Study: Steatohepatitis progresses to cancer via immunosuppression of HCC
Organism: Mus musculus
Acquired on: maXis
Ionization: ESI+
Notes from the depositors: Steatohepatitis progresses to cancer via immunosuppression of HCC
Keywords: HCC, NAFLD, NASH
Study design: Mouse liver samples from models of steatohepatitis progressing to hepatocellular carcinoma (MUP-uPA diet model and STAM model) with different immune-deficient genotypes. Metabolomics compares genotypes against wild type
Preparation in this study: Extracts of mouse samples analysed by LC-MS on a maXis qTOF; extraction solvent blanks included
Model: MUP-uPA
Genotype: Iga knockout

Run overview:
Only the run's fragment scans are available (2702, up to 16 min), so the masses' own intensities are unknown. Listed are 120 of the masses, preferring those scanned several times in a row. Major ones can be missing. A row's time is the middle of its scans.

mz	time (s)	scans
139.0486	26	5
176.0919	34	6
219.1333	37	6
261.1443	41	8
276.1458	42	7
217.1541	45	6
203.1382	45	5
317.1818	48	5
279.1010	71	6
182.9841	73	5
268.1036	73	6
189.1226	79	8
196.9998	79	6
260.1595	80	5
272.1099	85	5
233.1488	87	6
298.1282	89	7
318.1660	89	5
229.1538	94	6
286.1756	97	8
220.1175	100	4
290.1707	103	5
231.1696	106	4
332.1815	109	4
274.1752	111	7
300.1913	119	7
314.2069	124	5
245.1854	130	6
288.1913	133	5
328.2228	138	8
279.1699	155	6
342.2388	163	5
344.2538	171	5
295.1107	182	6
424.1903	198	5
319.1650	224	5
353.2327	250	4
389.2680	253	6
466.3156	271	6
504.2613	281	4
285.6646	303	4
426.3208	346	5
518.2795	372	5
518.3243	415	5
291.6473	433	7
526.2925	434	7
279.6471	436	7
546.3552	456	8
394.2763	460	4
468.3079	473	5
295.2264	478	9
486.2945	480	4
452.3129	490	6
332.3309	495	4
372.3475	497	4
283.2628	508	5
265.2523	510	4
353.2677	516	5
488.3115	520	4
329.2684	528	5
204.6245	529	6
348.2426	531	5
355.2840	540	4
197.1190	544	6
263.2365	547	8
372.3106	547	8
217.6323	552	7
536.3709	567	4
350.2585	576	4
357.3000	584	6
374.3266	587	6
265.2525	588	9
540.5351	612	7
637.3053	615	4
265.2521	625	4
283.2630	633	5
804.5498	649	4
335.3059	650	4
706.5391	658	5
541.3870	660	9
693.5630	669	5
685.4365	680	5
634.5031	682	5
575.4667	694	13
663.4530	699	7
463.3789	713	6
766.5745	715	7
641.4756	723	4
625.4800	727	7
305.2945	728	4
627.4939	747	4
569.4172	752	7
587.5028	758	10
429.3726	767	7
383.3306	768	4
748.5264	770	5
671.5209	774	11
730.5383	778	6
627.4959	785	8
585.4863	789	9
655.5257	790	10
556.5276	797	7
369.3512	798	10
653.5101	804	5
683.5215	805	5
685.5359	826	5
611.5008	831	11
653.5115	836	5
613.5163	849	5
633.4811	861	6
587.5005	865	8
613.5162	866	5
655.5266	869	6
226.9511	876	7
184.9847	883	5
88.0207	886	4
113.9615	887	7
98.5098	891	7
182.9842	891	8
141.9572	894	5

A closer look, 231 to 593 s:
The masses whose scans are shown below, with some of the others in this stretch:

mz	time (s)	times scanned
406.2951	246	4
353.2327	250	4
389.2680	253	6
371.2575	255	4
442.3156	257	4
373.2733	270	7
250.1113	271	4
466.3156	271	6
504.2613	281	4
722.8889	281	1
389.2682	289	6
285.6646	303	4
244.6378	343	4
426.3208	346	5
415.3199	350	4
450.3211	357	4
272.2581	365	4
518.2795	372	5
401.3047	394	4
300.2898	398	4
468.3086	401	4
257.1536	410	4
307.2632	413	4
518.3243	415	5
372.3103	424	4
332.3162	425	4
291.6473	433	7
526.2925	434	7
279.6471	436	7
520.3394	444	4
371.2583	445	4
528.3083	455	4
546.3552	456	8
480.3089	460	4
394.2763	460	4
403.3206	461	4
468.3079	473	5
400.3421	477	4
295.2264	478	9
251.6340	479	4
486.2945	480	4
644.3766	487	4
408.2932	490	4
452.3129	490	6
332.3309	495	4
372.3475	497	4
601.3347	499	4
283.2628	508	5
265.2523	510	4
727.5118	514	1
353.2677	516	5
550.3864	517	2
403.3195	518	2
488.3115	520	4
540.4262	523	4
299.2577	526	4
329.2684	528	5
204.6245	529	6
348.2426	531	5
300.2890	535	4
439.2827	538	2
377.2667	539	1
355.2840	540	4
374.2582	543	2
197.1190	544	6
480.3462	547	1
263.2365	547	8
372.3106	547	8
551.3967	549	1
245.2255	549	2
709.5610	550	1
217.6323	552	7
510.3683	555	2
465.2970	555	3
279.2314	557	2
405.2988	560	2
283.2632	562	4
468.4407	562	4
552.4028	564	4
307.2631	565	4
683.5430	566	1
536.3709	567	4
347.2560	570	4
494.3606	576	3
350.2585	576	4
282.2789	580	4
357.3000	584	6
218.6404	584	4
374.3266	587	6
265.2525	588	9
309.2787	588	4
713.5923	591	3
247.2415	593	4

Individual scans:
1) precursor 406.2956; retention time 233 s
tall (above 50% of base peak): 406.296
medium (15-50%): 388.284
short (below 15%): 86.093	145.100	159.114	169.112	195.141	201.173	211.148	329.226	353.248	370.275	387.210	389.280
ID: Composition C24H40NO4+; not identified further.
Assigned peaks: 145.100 C11H13+; 211.148 C16H19+; 353.248 C24H33O2+ (loss of 2 H2O + NH3); 388.284 C24H38NO3+ (loss of H2O); 406.296 C24H40NO4+ (precursor)
Chance of each structure for C24H39NO4 [M+H]+: CC(CCC(=O)O)C1CCC2C3C(O)CC4CC(N)CCC4(C)C3CC(=O)C12C, p=10%; CC(CCC(=O)O)C1CCC2C3NC(=O)CC4CC(O)CCC4(C)C3CCC12C, p=7%; CC(CCC(=O)O)C1(N)CCC2C3C(=O)CC4CC(O)CCC4(C)C3CCC21C, p=5%; CC(CCC(=O)O)C1CCC2C3C(=NO)CC4CC(O)CCC4(C)C3CCC12C, p=3%; none of these, p=75%

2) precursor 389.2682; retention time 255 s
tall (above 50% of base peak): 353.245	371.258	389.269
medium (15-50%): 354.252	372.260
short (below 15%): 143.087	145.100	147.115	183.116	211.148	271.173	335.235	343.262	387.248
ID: Composition C24H37O4+; not identified further.
Assigned peaks: 145.100 C11H13+; 183.116 C14H15+; 211.148 C16H19+ (loss of C8H18O4); 335.235 C24H31O+ (loss of 3 H2O); 343.262 C23H35O2+ (loss of CH2O2); 353.245 C24H33O2+ (loss of 2 H2O); 354.252 C24H34O2+•; 371.258 C24H35O3+ (loss of H2O); 389.269 C24H37O4+ (precursor)

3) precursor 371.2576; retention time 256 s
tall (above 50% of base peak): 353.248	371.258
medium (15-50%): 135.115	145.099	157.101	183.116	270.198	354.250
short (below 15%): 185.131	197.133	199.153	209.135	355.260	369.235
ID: Ion formula probably C24H35O3+. Possibly formed in the source.
Assigned peaks: 135.115 C10H15+; 145.099 C11H13+; 157.101 C12H13+; 183.116 C14H15+ (loss of C10H20O3); 185.131 C14H17+ (loss of C10H18O3); 197.133 C15H17+ (loss of C9H18O3); 270.198 C19H26O+•; 353.248 C24H33O2+ (loss of H2O); 371.258 C24H35O3+ (precursor)

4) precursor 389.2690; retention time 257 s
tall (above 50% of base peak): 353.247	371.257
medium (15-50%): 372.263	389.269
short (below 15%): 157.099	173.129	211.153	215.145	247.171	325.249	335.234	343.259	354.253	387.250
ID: Composition C24H37O4+; not identified further.
Assigned peaks: 325.249 C23H33O+ (loss of CH2O2 + H2O); 335.234 C24H31O+ (loss of 3 H2O); 343.259 C23H35O2+ (loss of CH2O2); 353.247 C24H33O2+ (loss of 2 H2O); 371.257 C24H35O3+ (loss of H2O); 389.269 C24H37O4+ (precursor)

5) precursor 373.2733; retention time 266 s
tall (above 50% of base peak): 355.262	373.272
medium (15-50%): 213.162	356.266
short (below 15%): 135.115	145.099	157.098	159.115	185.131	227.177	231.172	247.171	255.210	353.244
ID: [M+H-2H2O]+ of C24H40O5: cholic acid, CC(CCC(=O)O)C1CCC2C3C(O)CC4CC(O)CCC4(C)C3CC(O)C12C, or an isomer much like it. Class: Steroids and steroid derivatives.
Assigned peaks: 159.115 C12H15+; 185.131 C14H17+ (loss of C10H20O3); 213.162 C16H21+ (loss of C8H16O3); 227.177 C17H23+ (loss of C7H14O3); 231.172 C16H23O+ (loss of C8H14O2); 255.210 C19H27+ (loss of C5H10O3); 355.262 C24H35O2+ (loss of H2O); 373.272 C24H37O3+ (precursor)
Chance of each structure for C24H40O5 [M+H-2H2O]+: cholic acid, CC(CCC(=O)O)C1CCC2C3C(O)CC4CC(O)CCC4(C)C3CC(O)C12C, p=17%; CC(CCC(=O)O)C1CC2C3C(O)CC4CC(O)CCC4(C)C3CC(O)C2(C)C1, p=6%; avicholic acid, CC(CCC(=O)O)C1C(O)CC2C3C(O)CC4CC(O)CCC4(C)C3CCC21C, p=4%; 6a,12a-Dihydroxylithocholic acid, CC(CCC(=O)O)C1CCC2C3CC(O)C4CC(O)CCC4(C)C3CC(O)C12C, p=4%; none of these, p=69%

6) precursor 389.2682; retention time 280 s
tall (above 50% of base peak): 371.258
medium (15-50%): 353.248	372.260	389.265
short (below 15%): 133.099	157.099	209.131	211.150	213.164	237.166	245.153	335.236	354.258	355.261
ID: Composition C24H37O4+; not identified further. Possibly formed in the source.
Assigned peaks: 209.131 C16H17+; 213.164 C16H21+ (loss of C8H16O4); 245.153 C16H21O2+ (loss of C8H16O2); 335.236 C24H31O+ (loss of 3 H2O); 353.248 C24H33O2+ (loss of 2 H2O); 371.258 C24H35O3+ (loss of H2O); 389.265 C24H37O4+ (precursor)

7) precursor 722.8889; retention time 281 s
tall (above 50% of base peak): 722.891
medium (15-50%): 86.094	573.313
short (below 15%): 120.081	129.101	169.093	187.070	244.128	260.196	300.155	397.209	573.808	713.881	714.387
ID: Low-mass fragments fit 120.081 C8H10N+.

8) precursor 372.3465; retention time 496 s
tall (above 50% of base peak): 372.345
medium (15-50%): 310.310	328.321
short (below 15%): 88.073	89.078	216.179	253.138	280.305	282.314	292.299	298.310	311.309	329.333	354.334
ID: Composition C22H46NO3+; not identified further.
Assigned peaks: 282.314 C19H40N+ (loss of C3H6O3); 292.299 C20H38N+; 298.310 C19H40NO+ (loss of C3H6O2); 310.310 C20H40NO+ (loss of C2H6O2); 328.321 C20H42NO2+ (loss of C2H4O); 354.334 C22H44NO2+ (loss of H2O); 372.345 C22H46NO3+ (precursor)

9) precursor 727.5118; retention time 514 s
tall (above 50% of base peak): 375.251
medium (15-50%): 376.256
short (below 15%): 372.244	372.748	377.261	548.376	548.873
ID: Composition C42H72NaO8+; not identified further.

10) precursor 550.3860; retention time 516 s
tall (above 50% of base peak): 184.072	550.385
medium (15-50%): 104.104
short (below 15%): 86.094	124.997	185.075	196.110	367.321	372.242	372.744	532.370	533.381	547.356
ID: [M+H]+ of LPC 20:1, C28H56NO7P.
Assigned peaks: 184.072 C5H15NO4P+; 367.321 C23H43O3+ (loss of C5H14NO4P); 550.385 C28H57NO7P+ (precursor)

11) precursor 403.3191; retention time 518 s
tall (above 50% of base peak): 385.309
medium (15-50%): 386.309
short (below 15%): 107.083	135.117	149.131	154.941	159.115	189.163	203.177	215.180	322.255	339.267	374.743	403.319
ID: Composition C26H43O3+; not identified further.
Assigned peaks: 135.117 C10H15+; 149.131 C11H17+; 159.115 C12H15+; 189.163 C14H21+; 203.177 C15H23+; 339.267 C24H35O+; 385.309 C26H41O2+ (loss of H2O); 403.319 C26H43O3+ (precursor)

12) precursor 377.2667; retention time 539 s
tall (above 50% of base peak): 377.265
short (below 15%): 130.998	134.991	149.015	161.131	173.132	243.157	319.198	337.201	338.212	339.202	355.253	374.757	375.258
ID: Ion formula probably C23H37O4+. This scan alone may not settle the call.

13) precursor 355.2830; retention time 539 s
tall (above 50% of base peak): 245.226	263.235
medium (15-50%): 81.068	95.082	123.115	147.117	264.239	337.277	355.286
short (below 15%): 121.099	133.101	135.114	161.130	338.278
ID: Probably MG 18:2, C21H38O4, as [M+H]+. This scan alone may not settle the call.
Assigned peaks: 123.115 C9H15+; 133.101 C10H13+; 147.117 C11H15+; 245.226 C18H29+; 263.235 C18H31O+ (loss of C3H8O3); 355.286 C21H39O4+ (precursor)

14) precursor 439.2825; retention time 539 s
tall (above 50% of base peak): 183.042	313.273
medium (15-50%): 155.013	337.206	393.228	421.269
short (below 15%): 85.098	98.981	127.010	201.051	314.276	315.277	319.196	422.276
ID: Tentatively CCCCCCCCCCCCCCCC(=O)OCC(O)COP(=O)(O)OCC or a related isomer (C21H43O7P, [M+H]+).
Assigned peaks: 201.051 C5H14O6P+; 313.273 C19H37O3+ (loss of C2H7O4P); 421.269 C21H42O6P+ (loss of H2O)

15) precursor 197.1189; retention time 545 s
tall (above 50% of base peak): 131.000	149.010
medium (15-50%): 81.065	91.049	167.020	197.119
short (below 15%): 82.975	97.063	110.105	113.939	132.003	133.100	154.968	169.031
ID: Unknown.

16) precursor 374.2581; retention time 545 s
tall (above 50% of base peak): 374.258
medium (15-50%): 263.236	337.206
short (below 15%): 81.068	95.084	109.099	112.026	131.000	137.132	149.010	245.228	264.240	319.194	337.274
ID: Low-mass fragments fit 137.132 C10H17+.

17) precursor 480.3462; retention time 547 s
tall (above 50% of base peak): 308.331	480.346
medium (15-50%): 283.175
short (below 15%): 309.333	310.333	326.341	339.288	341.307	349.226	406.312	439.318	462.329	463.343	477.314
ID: Likely formula C24H50NO6P ([M+H]+, ion C24H51NO6P+).
Assigned peaks: 308.331 C21H42N+ (loss of C3H9O6P); 326.341 C21H44NO+ (loss of C3H7O5P); 339.288 C21H39O3+; 439.318 C22H48O6P+ (loss of C2H3N); 462.329 C24H49NO5P+ (loss of H2O); 480.346 C24H51NO6P+ (precursor)
Chance of each structure: CCCCCCCCCCCCCCC=CC(C[N+](C)(C)C)OP(=O)(O)OCC(O)CO as [M+H]+, p=5%; CCCCCCCCC=CCCCCCCCCCNCCOP(=O)(O)OCC(O)CO as [M+H]+ (in silico), p=5%; none of these, p=90%

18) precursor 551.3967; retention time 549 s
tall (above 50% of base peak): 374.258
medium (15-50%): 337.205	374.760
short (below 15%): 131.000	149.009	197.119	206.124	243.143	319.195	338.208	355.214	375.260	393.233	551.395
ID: Ion formula probably C31H56N2O4P+. This ion alone may not settle the call.

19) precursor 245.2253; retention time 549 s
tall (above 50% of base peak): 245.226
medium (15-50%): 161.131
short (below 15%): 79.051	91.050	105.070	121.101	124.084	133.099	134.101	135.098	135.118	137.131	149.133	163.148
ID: Ion formula probably C18H29+. Possibly formed in the source.

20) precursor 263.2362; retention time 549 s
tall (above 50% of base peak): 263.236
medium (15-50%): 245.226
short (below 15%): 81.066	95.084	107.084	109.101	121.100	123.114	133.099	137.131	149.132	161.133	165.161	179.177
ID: Composition C18H31O+; not identified further. This scan alone may not settle the call.

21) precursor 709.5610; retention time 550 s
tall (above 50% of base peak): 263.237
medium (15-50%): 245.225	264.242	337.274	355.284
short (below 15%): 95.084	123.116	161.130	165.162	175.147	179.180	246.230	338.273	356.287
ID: Composition C42H77O8+; not identified further.
Assigned peaks: 123.116 C9H15+; 165.162 C12H21+; 175.147 C13H19+; 179.180 C13H23+; 245.225 C18H29+; 263.237 C18H31O+; 337.274 C21H37O3+; 355.284 C21H39O4+

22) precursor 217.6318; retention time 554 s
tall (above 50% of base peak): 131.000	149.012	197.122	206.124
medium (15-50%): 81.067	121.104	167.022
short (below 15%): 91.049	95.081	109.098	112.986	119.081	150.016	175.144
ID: Unknown.

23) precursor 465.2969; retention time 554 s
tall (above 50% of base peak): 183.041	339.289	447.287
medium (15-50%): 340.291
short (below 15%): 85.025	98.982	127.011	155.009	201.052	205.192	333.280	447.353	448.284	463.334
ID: Likely formula C23H45O7P ([M+H]+, ion C23H46O7P+).
Assigned peaks: 155.009 C3H8O5P+; 183.041 C5H12O5P+; 201.052 C5H14O6P+; 339.289 C21H39O3+ (loss of C2H7O4P); 447.287 C23H44O6P+ (loss of H2O)
Chance of each structure for C23H45O7P [M+H]+: CCCCCCCCC=CCCCCCCCC(=O)OCC(O)COP(=O)(O)OCC, p=50%; CCCCCCCCC=CCCCCCCCC(=O)OCC(O)COP(=O)(OC)OC, p=18%; none of these, p=32%

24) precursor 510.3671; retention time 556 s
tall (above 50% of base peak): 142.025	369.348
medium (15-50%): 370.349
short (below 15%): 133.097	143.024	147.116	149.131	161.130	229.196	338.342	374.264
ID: C29H52NO4P, [M+H]+: CC(C)CCCC(C)C1CCC2C3CC=C4CC(OP(=O)(O)OCCN)CCC4(C)C3CCC12C or an isomer (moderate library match).
Assigned peaks: 142.025 C2H9NO4P+; 147.116 C11H15+; 369.348 C27H45+ (loss of C2H8NO4P)

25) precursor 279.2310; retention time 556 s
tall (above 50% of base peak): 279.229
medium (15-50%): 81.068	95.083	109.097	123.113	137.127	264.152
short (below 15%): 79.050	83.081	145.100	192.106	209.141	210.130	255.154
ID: Composition C18H31O2+; not identified further. Much of the strong signal is not assigned to this ion.

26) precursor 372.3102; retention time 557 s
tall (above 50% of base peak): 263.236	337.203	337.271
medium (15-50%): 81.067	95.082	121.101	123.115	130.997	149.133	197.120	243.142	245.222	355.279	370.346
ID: A weak lead: MG 18:2, C21H38O4, [M+NH4]+. Much of the strong signal is not assigned to this ion.

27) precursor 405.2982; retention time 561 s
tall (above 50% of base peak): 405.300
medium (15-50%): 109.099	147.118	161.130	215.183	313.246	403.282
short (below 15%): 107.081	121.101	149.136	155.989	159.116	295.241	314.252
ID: Ion formula probably C25H41O4+.

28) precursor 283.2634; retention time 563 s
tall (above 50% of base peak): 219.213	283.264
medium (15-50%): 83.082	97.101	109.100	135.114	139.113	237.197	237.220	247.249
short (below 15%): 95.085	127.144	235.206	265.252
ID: Composition C18H35O2+; not identified further.

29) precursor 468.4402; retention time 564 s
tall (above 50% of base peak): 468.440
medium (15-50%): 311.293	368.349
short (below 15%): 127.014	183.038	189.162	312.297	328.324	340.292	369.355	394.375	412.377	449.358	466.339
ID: Composition C29H58NO3+; not identified further.

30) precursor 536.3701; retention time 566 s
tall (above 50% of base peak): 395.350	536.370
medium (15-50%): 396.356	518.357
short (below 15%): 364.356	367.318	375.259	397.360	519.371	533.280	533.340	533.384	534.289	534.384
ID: Level 3: LPE 22:1 | C27H54NO7P | [M+H]+.
Assigned peaks: 364.356 C24H46NO+ (loss of C3H9O6P); 367.318 C23H43O3+ (loss of C4H12NO4P); 395.350 C25H47O3+ (loss of C2H8NO4P); 518.357 C27H53NO6P+ (loss of H2O); 536.370 C27H55NO7P+ (precursor)

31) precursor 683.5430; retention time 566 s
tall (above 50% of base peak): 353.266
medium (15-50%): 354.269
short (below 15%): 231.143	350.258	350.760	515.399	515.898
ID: Composition C38H76NaO8+; not identified further.

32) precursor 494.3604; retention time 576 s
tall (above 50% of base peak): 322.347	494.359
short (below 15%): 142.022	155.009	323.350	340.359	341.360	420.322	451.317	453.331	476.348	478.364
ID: [M+H]+ of LPE O-20:1, C25H52NO6P; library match, given at the level the spectrum supports.
Assigned peaks: 155.009 C3H8O5P+; 322.347 C22H44N+ (loss of C3H9O6P); 420.322 C22H47NO4P+ (loss of C3H6O2); 476.348 C25H51NO5P+ (loss of H2O); 494.359 C25H53NO6P+ (precursor)

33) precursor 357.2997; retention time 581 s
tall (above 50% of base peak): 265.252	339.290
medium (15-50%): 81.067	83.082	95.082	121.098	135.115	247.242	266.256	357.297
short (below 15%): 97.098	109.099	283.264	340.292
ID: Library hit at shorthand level: MG 18:1 | C21H40O4 | [M+H]+.
Assigned peaks: 135.115 C10H15+; 247.242 C18H31+; 265.252 C18H33O+ (loss of C3H8O3); 283.264 C18H35O2+ (loss of C3H6O2); 339.290 C21H39O3+ (loss of H2O); 357.297 C21H41O4+ (precursor)

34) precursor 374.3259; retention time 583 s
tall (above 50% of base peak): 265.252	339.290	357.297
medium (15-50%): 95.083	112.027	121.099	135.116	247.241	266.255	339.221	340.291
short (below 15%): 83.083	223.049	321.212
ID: Appears at about the same time as scan 33, and the two masses fit one molecule, C21H40O4, as [M+H]+ there and [M+NH4]+ here. [M+NH4]+ of MG 18:1, C21H40O4.
Assigned peaks: 135.116 C10H15+; 247.241 C18H31+; 265.252 C18H33O+; 339.290 C21H39O3+ (loss of H2O + NH3); 357.297 C21H41O4+ (loss of NH3)

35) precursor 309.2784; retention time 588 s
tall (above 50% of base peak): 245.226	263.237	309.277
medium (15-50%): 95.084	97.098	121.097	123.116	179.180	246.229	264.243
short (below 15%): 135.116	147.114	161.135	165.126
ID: Likely formula C20H36O2 ([M+H]+, ion C20H37O2+).
Assigned peaks: 123.116 C9H15+ (loss of C11H22O2); 135.116 C10H15+ (loss of C10H22O2); 165.126 C11H17O+ (loss of C9H20O); 179.180 C13H23+ (loss of C7H14O2); 245.226 C18H29+; 263.237 C18H31O+ (loss of C2H6O); 309.277 C20H37O2+ (precursor)

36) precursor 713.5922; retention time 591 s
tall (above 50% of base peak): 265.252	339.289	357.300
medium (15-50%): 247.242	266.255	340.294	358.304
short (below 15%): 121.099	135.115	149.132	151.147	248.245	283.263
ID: Composition C42H81O8+; not identified further.
Assigned peaks: 247.242 C18H31+; 265.252 C18H33O+; 283.263 C18H35O2+; 339.289 C21H39O3+; 357.300 C21H41O4+

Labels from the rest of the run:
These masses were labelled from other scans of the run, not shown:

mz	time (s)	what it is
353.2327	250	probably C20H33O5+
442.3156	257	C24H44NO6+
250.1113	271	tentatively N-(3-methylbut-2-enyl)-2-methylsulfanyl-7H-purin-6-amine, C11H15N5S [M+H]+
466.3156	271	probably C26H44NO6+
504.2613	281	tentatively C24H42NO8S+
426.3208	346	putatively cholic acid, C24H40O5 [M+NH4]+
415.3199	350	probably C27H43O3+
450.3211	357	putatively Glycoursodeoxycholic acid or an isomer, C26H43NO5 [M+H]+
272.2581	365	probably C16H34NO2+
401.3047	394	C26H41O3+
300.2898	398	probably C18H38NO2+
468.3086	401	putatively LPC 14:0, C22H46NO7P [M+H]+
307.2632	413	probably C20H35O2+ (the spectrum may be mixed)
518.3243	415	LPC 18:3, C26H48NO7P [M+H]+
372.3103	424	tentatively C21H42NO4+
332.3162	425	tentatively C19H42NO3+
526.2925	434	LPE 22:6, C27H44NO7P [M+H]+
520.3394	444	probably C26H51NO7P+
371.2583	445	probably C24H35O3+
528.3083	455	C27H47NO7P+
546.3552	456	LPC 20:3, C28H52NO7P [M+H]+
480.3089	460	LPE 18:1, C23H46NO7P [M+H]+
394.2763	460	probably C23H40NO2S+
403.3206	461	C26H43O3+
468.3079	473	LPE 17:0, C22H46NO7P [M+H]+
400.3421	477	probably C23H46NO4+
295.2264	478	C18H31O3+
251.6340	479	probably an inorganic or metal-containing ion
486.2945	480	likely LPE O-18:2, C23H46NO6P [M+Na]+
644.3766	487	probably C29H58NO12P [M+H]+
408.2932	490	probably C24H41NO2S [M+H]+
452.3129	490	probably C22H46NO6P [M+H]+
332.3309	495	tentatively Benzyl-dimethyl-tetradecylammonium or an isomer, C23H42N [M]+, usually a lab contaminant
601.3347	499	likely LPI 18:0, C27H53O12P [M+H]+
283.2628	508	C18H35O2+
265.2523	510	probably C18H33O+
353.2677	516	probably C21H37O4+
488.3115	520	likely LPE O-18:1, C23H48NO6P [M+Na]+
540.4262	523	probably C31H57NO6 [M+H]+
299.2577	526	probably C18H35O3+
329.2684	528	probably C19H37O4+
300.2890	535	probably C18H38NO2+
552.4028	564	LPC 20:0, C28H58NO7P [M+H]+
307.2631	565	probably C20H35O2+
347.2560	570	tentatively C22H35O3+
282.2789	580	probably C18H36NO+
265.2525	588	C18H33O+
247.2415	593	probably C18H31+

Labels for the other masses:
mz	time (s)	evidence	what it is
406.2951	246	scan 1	C24H40NO4+
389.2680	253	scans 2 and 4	C24H37O4+
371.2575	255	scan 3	tentatively C24H35O3+
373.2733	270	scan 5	cholic acid or an isomer, C24H40O5 [M+H-2H2O]+
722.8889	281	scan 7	unknown
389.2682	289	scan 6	C24H37O4+
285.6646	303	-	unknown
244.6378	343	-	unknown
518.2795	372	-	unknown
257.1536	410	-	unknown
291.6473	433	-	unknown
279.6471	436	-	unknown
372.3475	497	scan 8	C22H46NO3+
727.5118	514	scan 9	C42H72NaO8+
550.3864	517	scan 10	LPC 20:1, C28H56NO7P [M+H]+
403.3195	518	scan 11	C26H43O3+
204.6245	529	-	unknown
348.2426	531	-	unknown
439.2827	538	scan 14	tentatively CCCCCCCCCCCCCCCC(=O)OCC(O)COP(=O)(O)OCC or an isomer, C21H43O7P [M+H]+
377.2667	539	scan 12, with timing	tentatively C23H37O4+, though it may just be [M+Na]+ of the molecule that gives 355.2840 (likely MG 18:2)
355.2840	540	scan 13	likely MG 18:2, C21H38O4 [M+H]+
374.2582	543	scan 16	unknown
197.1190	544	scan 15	unknown
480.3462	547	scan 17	probably C24H50NO6P [M+H]+
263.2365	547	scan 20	probably C18H31O+
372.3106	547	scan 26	tentatively MG 18:2, C21H38O4 [M+NH4]+ (the spectrum may be mixed)
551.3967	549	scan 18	tentatively C31H56N2O4P+
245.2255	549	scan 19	tentatively C18H29+
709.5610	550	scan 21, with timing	probably [2M+H]+ of the molecule that gives 372.3106 (tentatively MG 18:2)
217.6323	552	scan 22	unknown
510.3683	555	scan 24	tentatively CC(C)CCCC(C)C1CCC2C3CC=C4CC(OP(=O)(O)OCCN)CCC4(C)C3CCC12C or an isomer, C29H52NO4P [M+H]+
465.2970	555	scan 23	probably C23H45O7P [M+H]+
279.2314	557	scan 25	probably C18H31O2+ (the spectrum may be mixed)
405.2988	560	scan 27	tentatively C25H41O4+
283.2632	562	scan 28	probably C18H35O2+
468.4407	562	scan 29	probably C29H58NO3+
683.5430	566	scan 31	C38H76NaO8+
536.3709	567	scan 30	LPE 22:1, C27H54NO7P [M+H]+
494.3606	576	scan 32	putatively LPE O-20:1, C25H52NO6P [M+H]+
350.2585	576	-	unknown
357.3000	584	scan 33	putatively MG 18:1, C21H40O4 [M+H]+
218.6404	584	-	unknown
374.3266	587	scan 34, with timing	probably [M+NH4]+ of the molecule that gives 357.3000 (putatively MG 18:1)
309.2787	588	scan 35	probably C20H36O2 [M+H]+
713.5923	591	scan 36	C42H81O8+

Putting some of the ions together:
- At 547 s, 2 masses probably come from one molecule, tentatively MG 18:2 (C21H38O4): 372.3106 [M+NH4]+ and 709.5610 [2M+H]+.
- At 584 s, 2 masses probably come from one molecule, putatively MG 18:1 (C21H40O4): 357.3000 [M+H]+ and 374.3266 [M+NH4]+.